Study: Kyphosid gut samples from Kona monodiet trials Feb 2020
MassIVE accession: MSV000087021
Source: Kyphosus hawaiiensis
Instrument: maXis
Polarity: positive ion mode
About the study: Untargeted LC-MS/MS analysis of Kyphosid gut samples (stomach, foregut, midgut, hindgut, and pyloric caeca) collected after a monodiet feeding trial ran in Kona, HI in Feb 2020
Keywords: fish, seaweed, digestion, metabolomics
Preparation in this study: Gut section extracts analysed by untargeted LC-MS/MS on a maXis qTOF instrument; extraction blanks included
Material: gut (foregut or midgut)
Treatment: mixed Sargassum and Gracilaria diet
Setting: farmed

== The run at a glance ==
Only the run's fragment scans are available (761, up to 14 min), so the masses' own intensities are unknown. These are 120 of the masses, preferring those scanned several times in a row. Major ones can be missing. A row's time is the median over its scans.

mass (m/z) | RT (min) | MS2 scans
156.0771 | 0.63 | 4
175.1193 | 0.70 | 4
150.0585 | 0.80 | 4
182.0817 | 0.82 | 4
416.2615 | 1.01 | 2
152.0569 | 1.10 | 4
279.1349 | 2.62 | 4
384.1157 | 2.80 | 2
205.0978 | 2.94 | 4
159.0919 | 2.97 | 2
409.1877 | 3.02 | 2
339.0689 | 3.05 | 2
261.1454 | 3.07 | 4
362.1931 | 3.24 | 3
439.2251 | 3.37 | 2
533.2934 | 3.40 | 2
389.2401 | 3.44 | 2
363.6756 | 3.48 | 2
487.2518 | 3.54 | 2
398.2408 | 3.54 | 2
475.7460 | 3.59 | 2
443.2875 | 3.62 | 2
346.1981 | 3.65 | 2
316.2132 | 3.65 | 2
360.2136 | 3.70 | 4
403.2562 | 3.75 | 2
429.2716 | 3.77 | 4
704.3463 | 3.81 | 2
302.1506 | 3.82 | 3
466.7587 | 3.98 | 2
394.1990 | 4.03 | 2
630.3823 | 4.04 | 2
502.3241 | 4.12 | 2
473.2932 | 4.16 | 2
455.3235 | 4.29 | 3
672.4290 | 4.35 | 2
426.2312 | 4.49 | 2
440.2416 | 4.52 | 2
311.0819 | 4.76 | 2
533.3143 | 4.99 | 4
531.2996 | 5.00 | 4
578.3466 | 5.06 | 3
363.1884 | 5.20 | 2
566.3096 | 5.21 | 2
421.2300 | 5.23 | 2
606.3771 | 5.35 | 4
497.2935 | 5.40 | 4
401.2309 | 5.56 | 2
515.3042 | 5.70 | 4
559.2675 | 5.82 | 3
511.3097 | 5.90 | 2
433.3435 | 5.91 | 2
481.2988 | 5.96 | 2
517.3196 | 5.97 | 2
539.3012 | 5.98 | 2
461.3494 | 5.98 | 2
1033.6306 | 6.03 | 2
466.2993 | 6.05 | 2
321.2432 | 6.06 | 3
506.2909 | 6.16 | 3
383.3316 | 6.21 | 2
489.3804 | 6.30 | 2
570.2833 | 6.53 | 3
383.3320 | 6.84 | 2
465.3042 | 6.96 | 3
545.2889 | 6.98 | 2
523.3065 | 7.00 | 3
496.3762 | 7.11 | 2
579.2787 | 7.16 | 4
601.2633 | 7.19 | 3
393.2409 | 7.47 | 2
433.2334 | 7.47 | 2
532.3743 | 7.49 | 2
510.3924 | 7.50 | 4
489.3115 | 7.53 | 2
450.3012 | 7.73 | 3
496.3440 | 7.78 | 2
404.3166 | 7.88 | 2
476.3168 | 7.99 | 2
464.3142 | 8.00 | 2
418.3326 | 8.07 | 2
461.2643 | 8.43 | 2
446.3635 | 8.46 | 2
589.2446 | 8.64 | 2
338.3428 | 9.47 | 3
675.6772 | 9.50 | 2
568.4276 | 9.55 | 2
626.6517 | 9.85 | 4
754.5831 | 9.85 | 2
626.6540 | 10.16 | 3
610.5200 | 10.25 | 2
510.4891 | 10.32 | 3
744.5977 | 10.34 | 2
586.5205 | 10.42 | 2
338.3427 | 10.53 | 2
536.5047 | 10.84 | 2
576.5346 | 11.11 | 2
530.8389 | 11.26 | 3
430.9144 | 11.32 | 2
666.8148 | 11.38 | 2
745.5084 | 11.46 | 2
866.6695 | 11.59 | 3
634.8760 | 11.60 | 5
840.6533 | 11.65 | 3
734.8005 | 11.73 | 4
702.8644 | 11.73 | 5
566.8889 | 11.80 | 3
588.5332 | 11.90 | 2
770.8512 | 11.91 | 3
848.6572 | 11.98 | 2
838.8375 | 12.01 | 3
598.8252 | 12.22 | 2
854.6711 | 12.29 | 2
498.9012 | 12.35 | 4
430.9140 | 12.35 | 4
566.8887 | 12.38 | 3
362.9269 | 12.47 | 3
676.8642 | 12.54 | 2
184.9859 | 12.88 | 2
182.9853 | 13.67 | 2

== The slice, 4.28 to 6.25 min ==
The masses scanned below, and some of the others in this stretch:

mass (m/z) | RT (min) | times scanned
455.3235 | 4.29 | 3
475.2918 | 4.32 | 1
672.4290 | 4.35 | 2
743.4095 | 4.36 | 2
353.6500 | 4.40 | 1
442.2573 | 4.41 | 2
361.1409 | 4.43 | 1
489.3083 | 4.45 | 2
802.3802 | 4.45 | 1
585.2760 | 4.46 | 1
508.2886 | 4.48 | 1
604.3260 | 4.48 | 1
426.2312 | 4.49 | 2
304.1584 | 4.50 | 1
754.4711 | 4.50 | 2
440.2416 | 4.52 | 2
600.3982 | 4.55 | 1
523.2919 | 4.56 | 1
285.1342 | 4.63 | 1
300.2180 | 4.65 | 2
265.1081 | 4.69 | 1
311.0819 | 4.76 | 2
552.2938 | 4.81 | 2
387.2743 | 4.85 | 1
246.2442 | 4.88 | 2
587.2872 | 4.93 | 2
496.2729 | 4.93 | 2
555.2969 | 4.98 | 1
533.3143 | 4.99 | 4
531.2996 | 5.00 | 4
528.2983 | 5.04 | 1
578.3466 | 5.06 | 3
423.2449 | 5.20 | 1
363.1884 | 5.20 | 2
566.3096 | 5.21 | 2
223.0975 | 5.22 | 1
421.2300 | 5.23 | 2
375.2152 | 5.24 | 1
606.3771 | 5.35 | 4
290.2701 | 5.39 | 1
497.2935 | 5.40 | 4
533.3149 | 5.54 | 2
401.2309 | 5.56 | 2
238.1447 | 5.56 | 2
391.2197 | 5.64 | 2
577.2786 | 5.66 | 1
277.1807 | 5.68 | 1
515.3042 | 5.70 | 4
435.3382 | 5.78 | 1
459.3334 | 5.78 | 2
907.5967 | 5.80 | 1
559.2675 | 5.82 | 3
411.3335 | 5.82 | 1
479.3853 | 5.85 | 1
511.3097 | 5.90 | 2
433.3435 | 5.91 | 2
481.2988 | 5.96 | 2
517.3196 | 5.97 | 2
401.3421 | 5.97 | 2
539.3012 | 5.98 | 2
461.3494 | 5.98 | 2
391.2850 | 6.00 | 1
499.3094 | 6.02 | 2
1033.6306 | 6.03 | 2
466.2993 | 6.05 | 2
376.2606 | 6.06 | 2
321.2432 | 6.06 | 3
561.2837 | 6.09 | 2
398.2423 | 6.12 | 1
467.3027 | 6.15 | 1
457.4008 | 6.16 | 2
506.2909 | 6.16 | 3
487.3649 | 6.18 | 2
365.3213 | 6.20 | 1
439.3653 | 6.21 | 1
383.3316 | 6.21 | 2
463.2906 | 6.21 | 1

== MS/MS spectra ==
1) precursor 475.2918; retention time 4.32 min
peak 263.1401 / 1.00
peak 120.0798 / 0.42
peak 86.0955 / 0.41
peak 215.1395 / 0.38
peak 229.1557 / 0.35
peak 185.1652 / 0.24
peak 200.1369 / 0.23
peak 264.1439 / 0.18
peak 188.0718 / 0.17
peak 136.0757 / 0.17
Ion formula probably C25H39N4O5+. Confidence 0.68.

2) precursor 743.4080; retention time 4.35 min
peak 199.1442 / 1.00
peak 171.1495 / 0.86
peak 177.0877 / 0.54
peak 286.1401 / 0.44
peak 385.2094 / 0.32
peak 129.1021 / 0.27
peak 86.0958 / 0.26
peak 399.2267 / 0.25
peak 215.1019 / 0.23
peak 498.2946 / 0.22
By mass alone: 171.1495 C9H19N2O+, 86.0958 C5H12N+.

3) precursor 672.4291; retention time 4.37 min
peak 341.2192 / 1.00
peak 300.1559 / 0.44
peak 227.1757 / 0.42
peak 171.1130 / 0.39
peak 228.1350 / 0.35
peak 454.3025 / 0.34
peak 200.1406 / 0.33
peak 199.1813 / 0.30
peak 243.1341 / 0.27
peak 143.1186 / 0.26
By mass alone: 143.1186 C7H15N2O+.

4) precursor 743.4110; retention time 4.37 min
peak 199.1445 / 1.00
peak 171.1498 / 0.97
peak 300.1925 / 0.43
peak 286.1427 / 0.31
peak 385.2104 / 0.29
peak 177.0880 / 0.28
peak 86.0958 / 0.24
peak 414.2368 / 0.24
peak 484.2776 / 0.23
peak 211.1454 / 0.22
By mass alone: 171.1498 C9H19N2O+, 86.0958 C5H12N+.

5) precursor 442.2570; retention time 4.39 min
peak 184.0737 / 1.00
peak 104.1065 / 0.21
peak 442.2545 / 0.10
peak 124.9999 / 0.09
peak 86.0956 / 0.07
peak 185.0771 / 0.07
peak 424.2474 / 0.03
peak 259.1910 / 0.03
Peaks explained: 184.0737 C5H15NO4P+, 124.9999 C2H6O4P+, 104.1065 C5H14NO+. A weak lead: LPC 11:0;O, C19H40NO8P, [M+H]+. Confidence 0.62.

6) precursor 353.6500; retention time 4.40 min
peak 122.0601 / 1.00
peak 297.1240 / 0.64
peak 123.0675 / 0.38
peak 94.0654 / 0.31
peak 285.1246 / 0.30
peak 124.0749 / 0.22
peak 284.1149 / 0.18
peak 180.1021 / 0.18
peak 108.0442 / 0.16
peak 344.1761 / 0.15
By mass alone: 122.0601 C7H8NO+, 94.0654 C6H8N+.

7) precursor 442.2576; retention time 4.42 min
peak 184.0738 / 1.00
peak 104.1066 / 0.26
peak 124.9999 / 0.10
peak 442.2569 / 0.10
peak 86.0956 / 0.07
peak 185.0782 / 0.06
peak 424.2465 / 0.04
Fragment formulas: 184.0738 C5H15NO4P+, 104.1066 C5H14NO+. A weak lead: LPC 11:0;O, C19H40NO8P, [M+H]+. Confidence 0.62.

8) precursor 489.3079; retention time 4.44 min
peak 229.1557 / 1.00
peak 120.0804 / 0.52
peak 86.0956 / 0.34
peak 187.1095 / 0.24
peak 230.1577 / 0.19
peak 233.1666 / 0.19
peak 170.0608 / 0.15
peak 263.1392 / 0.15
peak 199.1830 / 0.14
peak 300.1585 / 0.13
Ion C26H41N4O5+, likely [M+H]+ of C26H40N4O5; structure open. Confidence 0.83.

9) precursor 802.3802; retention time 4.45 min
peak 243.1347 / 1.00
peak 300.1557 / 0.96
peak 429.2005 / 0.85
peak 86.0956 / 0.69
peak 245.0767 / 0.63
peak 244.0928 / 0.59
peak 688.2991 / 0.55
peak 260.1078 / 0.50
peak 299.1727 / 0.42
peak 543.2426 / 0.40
By mass alone: 86.0956 C5H12N+.

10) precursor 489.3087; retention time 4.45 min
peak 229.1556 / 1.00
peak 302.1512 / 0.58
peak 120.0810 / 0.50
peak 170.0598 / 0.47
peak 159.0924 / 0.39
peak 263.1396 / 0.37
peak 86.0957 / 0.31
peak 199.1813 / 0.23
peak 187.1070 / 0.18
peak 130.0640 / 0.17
Ion C26H41N4O5+, likely [M+H]+ of C26H40N4O5; structure open. This scan alone may not settle the call. Confidence 0.92.

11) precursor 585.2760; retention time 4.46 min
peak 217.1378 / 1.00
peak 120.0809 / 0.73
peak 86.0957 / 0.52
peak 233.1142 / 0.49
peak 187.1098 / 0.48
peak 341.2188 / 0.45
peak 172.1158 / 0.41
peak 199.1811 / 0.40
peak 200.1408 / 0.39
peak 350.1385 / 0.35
[M+H]+ of C30H40N4O6S; probably CSCCC(NC=O)C(=O)NC(CC(C)C)C(=O)NC(Cc1ccccc1)C(=O)NC(Cc1ccccc1)C(=O)O or a near isomer. Confidence 0.70.

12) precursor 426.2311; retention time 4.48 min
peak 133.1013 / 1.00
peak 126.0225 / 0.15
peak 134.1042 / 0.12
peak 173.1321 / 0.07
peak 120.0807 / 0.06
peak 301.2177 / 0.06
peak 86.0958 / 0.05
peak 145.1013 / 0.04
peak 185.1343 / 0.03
By mass alone: 173.1321 C13H17+, 133.1013 C10H13+, 120.0807 C8H10N+.

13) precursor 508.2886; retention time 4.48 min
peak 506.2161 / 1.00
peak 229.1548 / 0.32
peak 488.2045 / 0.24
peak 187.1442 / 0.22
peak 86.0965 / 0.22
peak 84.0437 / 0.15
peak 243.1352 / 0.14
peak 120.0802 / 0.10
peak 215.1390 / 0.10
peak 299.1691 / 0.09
By mass alone: 120.0802 C8H10N+, 86.0965 C5H12N+, 84.0437 C4H6NO+.

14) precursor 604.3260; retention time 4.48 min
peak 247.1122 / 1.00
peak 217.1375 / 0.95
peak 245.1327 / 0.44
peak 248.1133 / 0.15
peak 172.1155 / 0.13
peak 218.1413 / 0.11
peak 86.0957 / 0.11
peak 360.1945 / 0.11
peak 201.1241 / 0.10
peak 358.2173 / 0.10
By mass alone: 86.0957 C5H12N+.

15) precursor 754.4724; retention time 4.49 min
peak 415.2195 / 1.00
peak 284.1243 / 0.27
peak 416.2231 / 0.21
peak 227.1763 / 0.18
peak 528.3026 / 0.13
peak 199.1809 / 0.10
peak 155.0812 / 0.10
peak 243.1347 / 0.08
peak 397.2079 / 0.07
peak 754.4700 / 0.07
Peaks explained: 528.3026 C24H42N5O8+, 415.2195 C18H31N4O7+, 227.1763 C12H23N2O2+, 199.1809 C11H23N2O+. Ion formula probably C36H64N7O10+. Confidence 0.69.

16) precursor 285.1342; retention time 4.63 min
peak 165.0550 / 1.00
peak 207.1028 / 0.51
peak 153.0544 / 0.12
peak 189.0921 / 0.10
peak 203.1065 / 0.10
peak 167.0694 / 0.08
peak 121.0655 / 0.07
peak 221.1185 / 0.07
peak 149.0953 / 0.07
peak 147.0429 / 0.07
[M+H]+ of C14H20O6; best candidate, uncertain: Cc1c(CCCC(C)O)oc(CCC(=O)O)c1C(=O)O. Confidence 0.57.
Chance of each structure for C14H20O6 [M+H]+:
  Cc1c(CCCC(C)O)oc(CCC(=O)O)c1C(=O)O 0.57
  other 0.43

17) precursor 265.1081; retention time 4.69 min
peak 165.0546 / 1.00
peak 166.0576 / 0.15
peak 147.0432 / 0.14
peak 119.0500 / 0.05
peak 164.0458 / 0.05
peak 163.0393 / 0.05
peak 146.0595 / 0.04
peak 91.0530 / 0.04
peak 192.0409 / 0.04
Assigned product ions: 165.0546 C9H9O3+, 147.0432 C9H7O2+. Ion C14H17O5+, likely [M+H]+ of C14H16O5; structure open. Confidence 0.79.

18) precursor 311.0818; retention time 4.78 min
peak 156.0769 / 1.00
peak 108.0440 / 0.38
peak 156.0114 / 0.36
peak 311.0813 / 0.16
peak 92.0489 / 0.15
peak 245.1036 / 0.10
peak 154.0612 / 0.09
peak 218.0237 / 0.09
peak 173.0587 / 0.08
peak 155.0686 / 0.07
Likely Sulfadimethoxine, COc1cc(NS(=O)(=O)c2ccc(N)cc2)nc(OC)n1 (C12H14N4O4S, [M+H]+). Confidence 0.79. Class: Benzene and substituted derivatives.
Chance of each structure for C12H14N4O4S [M+H]+:
  Sulfadimethoxine, COc1cc(NS(=O)(=O)c2ccc(N)cc2)nc(OC)n1 0.79
  sulphamoprine, COc1cc(OC)nc(NS(=O)(=O)c2ccc(N)cc2)n1 0.09
  Sulfadoxine, COc1ncnc(NS(=O)(=O)c2ccc(N)cc2)c1OC 0.05
  other 0.07

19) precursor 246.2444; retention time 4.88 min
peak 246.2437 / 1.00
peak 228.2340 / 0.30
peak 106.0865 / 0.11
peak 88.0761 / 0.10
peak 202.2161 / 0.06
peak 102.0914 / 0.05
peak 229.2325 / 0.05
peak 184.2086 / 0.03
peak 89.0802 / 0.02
Ion formula C14H32NO2+; adduct and structure open.

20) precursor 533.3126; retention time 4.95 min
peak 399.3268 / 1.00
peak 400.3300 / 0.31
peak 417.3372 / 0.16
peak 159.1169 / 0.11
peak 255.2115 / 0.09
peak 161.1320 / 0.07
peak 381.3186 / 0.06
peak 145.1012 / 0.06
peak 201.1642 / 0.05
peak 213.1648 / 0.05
Fragments: 417.3372 C24H49O3S+, 399.3268 C24H47O2S+, 255.2115 C19H27+, 159.1169 C12H15+. Ion C27H49O8S+, likely [M+H]+ of C27H48O8S; structure open. Confidence 0.95. Class: Steroids and steroid derivatives.
Chance of each structure for C27H48O8S [M+H]+:
  5b-Cyprinol sulfate, CC(CCCC(CO)COS(=O)(=O)O)C1CCC2C3C(O)CC4CC(O)CCC4(C)C3CC(O)C12C 0.25
  CC(CCCC(CO)CO)C1CCC2C3C(O)CC4CC(OS(=O)(=O)O)CCC4(C)C3CC(O)C12C 0.09
  CC(CO)C(CCC(C)C1CCC2C3C(O)CC4CC(O)CCC4(C)C3CC(O)C12C)OS(=O)(=O)O (in silico) 0.03
  other 0.63

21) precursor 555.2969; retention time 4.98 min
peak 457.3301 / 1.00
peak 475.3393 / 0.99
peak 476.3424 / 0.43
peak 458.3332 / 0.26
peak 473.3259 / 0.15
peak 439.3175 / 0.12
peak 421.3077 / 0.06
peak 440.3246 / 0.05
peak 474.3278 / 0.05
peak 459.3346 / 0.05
Comes out with scan 20, and together they fit one molecule, C27H48O8S, as [M+H]+ there and [M+Na]+ here. C27H48O8S, [M+Na]+, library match (level 2). SMILES CC(CCCC(C)(O)COS(=O)(=O)O)C1CCC2C3C(O)CC4CC(O)CCC4(C)C3CC(O)C12C No standard was run, so an isomer is possible. Belongs to Steroids and steroid derivatives.

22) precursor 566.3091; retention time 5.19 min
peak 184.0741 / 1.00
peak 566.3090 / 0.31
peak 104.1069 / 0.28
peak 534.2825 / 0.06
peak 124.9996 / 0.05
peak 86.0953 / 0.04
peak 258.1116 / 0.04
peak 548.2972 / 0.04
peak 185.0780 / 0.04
Ion formula probably C26H49NO10P+. Confidence 0.63.

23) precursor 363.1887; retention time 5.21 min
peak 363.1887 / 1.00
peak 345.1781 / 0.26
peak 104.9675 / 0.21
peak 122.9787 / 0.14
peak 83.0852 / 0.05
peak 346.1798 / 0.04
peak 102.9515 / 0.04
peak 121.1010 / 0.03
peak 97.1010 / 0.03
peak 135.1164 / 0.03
Neutral losses: H2O to 345.1781. By mass alone: 135.1164 C10H15+, 121.1010 C9H13+, 97.1010 C7H13+, 83.0852 C6H11+.

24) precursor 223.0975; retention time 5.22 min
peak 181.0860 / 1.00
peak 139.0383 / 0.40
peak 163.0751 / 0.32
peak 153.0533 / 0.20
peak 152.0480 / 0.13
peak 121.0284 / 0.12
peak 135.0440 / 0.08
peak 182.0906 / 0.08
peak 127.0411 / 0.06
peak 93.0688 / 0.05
Assigned product ions: 181.0860 C10H13O3+, 163.0751 C10H11O2+, 139.0383 C7H7O3+, 135.0440 C8H7O2+, 121.0284 C7H5O2+. Ion formula C12H15O4+; adduct and structure open. Confidence 1.00. Class: Fatty Acyls.

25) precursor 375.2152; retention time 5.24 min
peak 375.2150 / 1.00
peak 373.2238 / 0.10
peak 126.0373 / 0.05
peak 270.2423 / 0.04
Ion formula probably C20H32NaO5+.

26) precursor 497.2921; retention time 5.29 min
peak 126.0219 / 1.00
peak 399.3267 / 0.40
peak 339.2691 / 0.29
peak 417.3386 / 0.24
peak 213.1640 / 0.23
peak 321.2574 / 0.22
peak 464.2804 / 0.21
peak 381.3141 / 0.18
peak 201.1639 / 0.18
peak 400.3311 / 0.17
Ion formula probably C27H45O6S+. This scan alone may not settle the call. Confidence 0.88.

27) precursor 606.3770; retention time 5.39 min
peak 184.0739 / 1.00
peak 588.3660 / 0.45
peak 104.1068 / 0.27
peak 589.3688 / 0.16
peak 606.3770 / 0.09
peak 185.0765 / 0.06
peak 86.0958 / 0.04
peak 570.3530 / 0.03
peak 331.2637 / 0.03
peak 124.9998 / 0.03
Neutral losses: H2O to 588.3660. By mass alone: 104.1068 C5H14NO+.

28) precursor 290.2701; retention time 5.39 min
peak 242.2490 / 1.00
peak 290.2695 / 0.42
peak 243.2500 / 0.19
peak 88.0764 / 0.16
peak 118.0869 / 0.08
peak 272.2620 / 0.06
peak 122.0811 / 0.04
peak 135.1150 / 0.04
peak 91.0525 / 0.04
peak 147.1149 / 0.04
Ion C16H36NO3+, likely [M+H]+ of C16H35NO3; structure open. Confidence 0.81. Class: Organonitrogen compounds.
Chance of each structure for C16H35NO3 [M+H]+:
  N,N-bis(2-hydroxyethyl)dodecan-1-amine oxide, CCCCCCCCCCCC[N+]([O-])(CCO)CCO 0.46
  other 0.54

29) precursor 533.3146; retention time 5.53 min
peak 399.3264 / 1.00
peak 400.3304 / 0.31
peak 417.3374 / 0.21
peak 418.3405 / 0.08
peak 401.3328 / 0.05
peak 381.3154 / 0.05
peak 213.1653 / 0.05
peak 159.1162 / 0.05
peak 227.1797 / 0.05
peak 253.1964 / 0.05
Fragment formulas: 417.3374 C24H49O3S+, 159.1162 C12H15+. Ion formula C27H49O8S+; adduct and structure open.

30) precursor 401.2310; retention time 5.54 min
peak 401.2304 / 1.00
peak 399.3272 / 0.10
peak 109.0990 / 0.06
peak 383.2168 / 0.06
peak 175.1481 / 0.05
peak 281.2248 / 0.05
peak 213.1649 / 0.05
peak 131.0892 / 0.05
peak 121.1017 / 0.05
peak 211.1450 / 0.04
Ion formula probably C22H34NaO5+.

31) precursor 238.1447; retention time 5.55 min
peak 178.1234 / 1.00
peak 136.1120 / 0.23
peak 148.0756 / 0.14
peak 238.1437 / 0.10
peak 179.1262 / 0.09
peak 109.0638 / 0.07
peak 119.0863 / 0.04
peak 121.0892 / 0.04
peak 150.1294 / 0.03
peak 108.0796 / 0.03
Ion C13H20NO3+, likely [M+H]+ of C13H19NO3; structure open. Confidence 0.86.

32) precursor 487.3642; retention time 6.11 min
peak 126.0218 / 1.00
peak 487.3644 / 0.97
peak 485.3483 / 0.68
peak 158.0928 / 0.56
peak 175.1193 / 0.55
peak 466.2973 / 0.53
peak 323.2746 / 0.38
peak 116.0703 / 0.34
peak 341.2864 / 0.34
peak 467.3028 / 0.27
Ion C28H47N4O3+, likely [M+H]+ of C28H46N4O3; structure open. Confidence 0.85. Class: Carboxylic acids and derivatives. This scan alone may not settle the call.

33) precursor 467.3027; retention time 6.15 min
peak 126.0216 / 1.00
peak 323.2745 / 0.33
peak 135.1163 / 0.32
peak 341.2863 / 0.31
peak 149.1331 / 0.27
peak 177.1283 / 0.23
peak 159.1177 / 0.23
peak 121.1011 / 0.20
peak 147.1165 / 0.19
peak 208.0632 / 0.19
[M+H-H2O]+ of C26H45NO5S; a weak lead is Taurolithocholic acid, CC(CCC(=O)NCCS(=O)(=O)O)C1CCC2C3CCC4CC(O)CCC4(C)C3CCC12C or something close to it. The selected precursor is its M+1 isotope peak. Confidence 0.69.

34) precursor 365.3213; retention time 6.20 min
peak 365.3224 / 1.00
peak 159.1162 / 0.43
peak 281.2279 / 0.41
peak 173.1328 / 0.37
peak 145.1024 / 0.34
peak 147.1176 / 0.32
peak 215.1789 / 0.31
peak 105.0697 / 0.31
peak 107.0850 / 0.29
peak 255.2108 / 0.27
Ion formula probably C27H41+. Confidence 0.79.

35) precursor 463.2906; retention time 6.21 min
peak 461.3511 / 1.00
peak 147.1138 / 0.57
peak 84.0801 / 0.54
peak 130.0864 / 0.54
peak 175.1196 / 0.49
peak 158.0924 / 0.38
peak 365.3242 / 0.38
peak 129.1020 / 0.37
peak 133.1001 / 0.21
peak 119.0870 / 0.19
By mass alone: 130.0864 C6H12NO2+, 84.0801 C5H10N+.

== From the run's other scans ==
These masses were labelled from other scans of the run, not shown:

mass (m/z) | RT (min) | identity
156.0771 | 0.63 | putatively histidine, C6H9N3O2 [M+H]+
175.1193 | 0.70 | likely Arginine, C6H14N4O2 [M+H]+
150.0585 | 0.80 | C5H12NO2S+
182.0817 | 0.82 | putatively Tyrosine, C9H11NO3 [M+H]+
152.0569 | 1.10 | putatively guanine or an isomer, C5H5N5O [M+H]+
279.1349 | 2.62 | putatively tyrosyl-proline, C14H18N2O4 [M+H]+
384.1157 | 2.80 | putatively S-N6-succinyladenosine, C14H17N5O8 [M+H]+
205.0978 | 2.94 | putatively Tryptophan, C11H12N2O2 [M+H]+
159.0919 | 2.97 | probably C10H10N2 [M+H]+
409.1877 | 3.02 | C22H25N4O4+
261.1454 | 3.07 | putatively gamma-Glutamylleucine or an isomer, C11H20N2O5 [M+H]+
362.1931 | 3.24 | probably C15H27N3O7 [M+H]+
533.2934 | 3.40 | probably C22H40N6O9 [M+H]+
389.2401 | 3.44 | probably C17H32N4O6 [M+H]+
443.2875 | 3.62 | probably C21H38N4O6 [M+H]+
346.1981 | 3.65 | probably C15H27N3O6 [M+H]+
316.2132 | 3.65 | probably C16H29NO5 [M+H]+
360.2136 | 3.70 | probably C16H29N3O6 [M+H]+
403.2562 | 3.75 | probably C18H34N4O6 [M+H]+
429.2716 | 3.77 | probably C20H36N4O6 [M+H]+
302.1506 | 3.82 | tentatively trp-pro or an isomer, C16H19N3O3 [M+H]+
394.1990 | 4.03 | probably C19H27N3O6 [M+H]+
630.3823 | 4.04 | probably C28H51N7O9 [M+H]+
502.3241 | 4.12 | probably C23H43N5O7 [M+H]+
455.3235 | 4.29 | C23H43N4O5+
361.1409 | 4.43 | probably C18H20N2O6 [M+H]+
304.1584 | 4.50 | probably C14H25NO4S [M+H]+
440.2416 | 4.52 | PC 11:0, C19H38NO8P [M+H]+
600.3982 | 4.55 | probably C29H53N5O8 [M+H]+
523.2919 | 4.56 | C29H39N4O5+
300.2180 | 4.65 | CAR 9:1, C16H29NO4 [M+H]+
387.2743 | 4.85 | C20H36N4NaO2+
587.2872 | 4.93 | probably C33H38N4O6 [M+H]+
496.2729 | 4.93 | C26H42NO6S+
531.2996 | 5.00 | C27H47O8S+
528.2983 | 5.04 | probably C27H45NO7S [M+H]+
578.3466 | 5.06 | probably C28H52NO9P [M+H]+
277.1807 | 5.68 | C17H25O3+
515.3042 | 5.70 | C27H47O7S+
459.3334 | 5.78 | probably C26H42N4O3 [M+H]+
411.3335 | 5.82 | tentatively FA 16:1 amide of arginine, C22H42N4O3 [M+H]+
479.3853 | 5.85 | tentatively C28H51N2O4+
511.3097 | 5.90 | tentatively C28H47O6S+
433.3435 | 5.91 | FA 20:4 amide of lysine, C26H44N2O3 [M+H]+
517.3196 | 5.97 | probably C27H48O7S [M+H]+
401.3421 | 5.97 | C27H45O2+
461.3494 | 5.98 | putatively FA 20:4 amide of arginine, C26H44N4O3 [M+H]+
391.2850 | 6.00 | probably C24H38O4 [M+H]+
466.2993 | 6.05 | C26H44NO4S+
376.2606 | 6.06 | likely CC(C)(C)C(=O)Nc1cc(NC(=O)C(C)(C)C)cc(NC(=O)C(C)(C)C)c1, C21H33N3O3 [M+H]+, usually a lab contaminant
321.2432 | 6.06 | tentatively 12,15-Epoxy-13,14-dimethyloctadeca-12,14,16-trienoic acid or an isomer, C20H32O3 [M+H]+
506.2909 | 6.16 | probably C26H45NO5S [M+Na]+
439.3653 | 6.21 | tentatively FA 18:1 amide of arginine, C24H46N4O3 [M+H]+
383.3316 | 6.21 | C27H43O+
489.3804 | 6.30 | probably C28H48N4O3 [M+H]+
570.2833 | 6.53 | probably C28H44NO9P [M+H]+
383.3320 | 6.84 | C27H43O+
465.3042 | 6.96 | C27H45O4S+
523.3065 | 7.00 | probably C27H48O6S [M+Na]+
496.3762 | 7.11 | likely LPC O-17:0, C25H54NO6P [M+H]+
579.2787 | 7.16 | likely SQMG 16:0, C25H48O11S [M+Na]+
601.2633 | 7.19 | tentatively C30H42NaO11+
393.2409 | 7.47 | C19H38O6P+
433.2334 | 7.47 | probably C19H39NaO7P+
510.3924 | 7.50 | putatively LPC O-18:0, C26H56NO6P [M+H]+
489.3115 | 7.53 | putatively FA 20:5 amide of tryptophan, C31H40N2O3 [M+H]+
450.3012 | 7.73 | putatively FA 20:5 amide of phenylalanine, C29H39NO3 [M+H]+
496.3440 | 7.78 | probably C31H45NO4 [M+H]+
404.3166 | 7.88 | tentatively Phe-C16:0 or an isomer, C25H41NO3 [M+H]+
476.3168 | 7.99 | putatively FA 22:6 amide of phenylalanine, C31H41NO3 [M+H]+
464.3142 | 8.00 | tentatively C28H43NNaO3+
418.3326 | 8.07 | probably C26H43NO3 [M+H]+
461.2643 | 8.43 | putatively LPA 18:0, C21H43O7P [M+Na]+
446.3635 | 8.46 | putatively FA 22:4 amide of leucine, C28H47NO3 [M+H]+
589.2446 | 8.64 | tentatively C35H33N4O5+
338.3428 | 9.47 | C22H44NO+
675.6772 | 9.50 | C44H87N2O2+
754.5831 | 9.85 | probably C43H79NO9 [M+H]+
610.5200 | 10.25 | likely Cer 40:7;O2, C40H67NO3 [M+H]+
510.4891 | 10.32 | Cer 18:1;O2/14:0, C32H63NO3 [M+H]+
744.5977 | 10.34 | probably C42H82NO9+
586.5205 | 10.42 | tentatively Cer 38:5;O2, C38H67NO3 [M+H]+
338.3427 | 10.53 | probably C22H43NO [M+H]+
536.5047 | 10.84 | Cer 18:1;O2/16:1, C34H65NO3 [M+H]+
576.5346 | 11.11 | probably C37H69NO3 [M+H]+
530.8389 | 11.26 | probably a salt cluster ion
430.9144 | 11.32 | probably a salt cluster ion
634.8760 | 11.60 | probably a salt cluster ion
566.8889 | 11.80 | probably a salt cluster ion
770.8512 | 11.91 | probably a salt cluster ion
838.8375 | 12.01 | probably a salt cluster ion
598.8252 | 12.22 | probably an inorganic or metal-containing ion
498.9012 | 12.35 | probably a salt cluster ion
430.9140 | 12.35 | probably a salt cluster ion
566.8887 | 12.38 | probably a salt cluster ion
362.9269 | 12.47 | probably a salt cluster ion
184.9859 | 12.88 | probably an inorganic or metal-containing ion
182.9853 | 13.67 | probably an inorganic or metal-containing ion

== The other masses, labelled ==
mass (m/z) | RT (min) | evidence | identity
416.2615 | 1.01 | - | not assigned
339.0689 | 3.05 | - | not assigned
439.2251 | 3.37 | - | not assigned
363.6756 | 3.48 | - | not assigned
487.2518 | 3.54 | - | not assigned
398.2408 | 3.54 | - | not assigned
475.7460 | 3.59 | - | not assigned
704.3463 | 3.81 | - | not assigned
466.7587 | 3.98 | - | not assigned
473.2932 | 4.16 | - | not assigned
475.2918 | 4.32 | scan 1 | tentatively C25H39N4O5+
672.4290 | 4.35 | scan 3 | not assigned
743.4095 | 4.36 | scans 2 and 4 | not assigned
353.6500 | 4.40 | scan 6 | not assigned
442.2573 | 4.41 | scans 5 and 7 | tentatively LPC 11:0;O, C19H40NO8P [M+H]+
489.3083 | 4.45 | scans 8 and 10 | probably C26H40N4O5 [M+H]+
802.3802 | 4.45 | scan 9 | not assigned
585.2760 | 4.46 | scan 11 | likely CSCCC(NC=O)C(=O)NC(CC(C)C)C(=O)NC(Cc1ccccc1)C(=O)NC(Cc1ccccc1)C(=O)O or an isomer, C30H40N4O6S [M+H]+
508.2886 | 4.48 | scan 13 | not assigned
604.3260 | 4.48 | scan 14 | not assigned
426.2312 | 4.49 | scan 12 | not assigned
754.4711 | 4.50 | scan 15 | tentatively C36H64N7O10+
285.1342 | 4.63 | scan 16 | tentatively Cc1c(CCCC(C)O)oc(CCC(=O)O)c1C(=O)O, C14H20O6 [M+H]+
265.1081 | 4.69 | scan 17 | probably C14H16O5 [M+H]+
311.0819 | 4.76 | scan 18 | likely Sulfadimethoxine, C12H14N4O4S [M+H]+, often an added standard
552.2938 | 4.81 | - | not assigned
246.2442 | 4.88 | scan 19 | probably C14H32NO2+
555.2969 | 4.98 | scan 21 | putatively CC(CCCC(C)(O)COS(=O)(=O)O)C1CCC2C3C(O)CC4CC(O)CCC4(C)C3CC(O)C12C, C27H48O8S [M+Na]+
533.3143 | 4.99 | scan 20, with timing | probably [M+H]+ of the molecule that gives 555.2969 (C27H48O8S)
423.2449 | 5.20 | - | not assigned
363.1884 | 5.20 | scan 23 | not assigned
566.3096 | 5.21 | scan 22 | tentatively C26H49NO10P+
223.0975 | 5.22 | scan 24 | C12H15O4+
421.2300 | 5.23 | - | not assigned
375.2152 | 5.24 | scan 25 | tentatively C20H32NaO5+
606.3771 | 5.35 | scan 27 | not assigned
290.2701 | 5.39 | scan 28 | probably C16H35NO3 [M+H]+
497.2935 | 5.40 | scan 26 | tentatively C27H45O6S+
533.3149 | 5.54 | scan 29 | probably C27H49O8S+
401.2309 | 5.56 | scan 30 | tentatively C22H34NaO5+
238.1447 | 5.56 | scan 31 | probably C13H19NO3 [M+H]+
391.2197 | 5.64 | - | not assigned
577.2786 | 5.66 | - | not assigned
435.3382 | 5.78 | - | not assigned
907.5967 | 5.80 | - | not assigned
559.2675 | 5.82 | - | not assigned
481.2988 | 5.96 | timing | probably [M+H-2H2O]+ of the molecule that gives 517.3196 (C27H48O7S)
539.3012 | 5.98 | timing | probably [M+Na]+ of the molecule that gives 517.3196 (C27H48O7S)
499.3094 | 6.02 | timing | probably [M+H-H2O]+ of the molecule that gives 517.3196 (C27H48O7S)
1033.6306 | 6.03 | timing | probably [2M+H]+ of the molecule that gives 517.3196 (C27H48O7S)
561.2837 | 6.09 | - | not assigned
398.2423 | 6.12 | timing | probably [M+Na]+ of the molecule that gives 376.2606 (C21H33N3O3), usually a lab contaminant
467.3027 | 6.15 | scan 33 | perhaps an isotope peak of C26H44NO4S+
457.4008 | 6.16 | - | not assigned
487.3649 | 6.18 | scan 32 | probably C28H46N4O3 [M+H]+
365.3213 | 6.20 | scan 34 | tentatively C27H41+
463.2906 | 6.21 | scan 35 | not assigned
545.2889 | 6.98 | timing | probably [M+2Na-H]+ of the molecule that gives 523.3065 (C27H48O6S)
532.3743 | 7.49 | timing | probably [M+Na]+ of the molecule that gives 510.3924 (putatively LPC O-18:0)
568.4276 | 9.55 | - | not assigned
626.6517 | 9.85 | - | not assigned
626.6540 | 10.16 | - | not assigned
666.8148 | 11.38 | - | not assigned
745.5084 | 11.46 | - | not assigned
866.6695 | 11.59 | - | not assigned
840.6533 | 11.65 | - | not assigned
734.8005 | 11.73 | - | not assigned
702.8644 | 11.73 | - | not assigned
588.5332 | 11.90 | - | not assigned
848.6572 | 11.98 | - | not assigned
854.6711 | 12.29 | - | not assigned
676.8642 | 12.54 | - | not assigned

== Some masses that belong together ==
- At 4.98 min, 2 masses probably come from one molecule, putatively CC(CCCC(C)(O)COS(=O)(=O)O)C1CCC2C3C(O)CC4CC(O)CCC4(C)C3CC(O)C12C (C27H48O8S): 555.2969 [M+Na]+ and 533.3143 [M+H]+.
- At 5.97 min, 5 masses probably come from one molecule, C27H48O7S: 517.3196 [M+H]+, 539.3012 [M+Na]+, 499.3094 [M+H-H2O]+, 481.2988 [M+H-2H2O]+ and 1033.6306 [2M+H]+.
- At 6.06 min, 2 masses probably come from one molecule, likely CC(C)(C)C(=O)Nc1cc(NC(=O)C(C)(C)C)cc(NC(=O)C(C)(C)C)c1 (C21H33N3O3), usually a lab contaminant: 376.2606 [M+H]+ and 398.2423 [M+Na]+.
- At 7.00 min, 2 masses probably come from one molecule, C27H48O6S: 523.3065 [M+Na]+ and 545.2889 [M+2Na-H]+.
- At 7.50 min, 2 masses probably come from one molecule, putatively LPC O-18:0 (C26H56NO6P): 510.3924 [M+H]+ and 532.3743 [M+Na]+.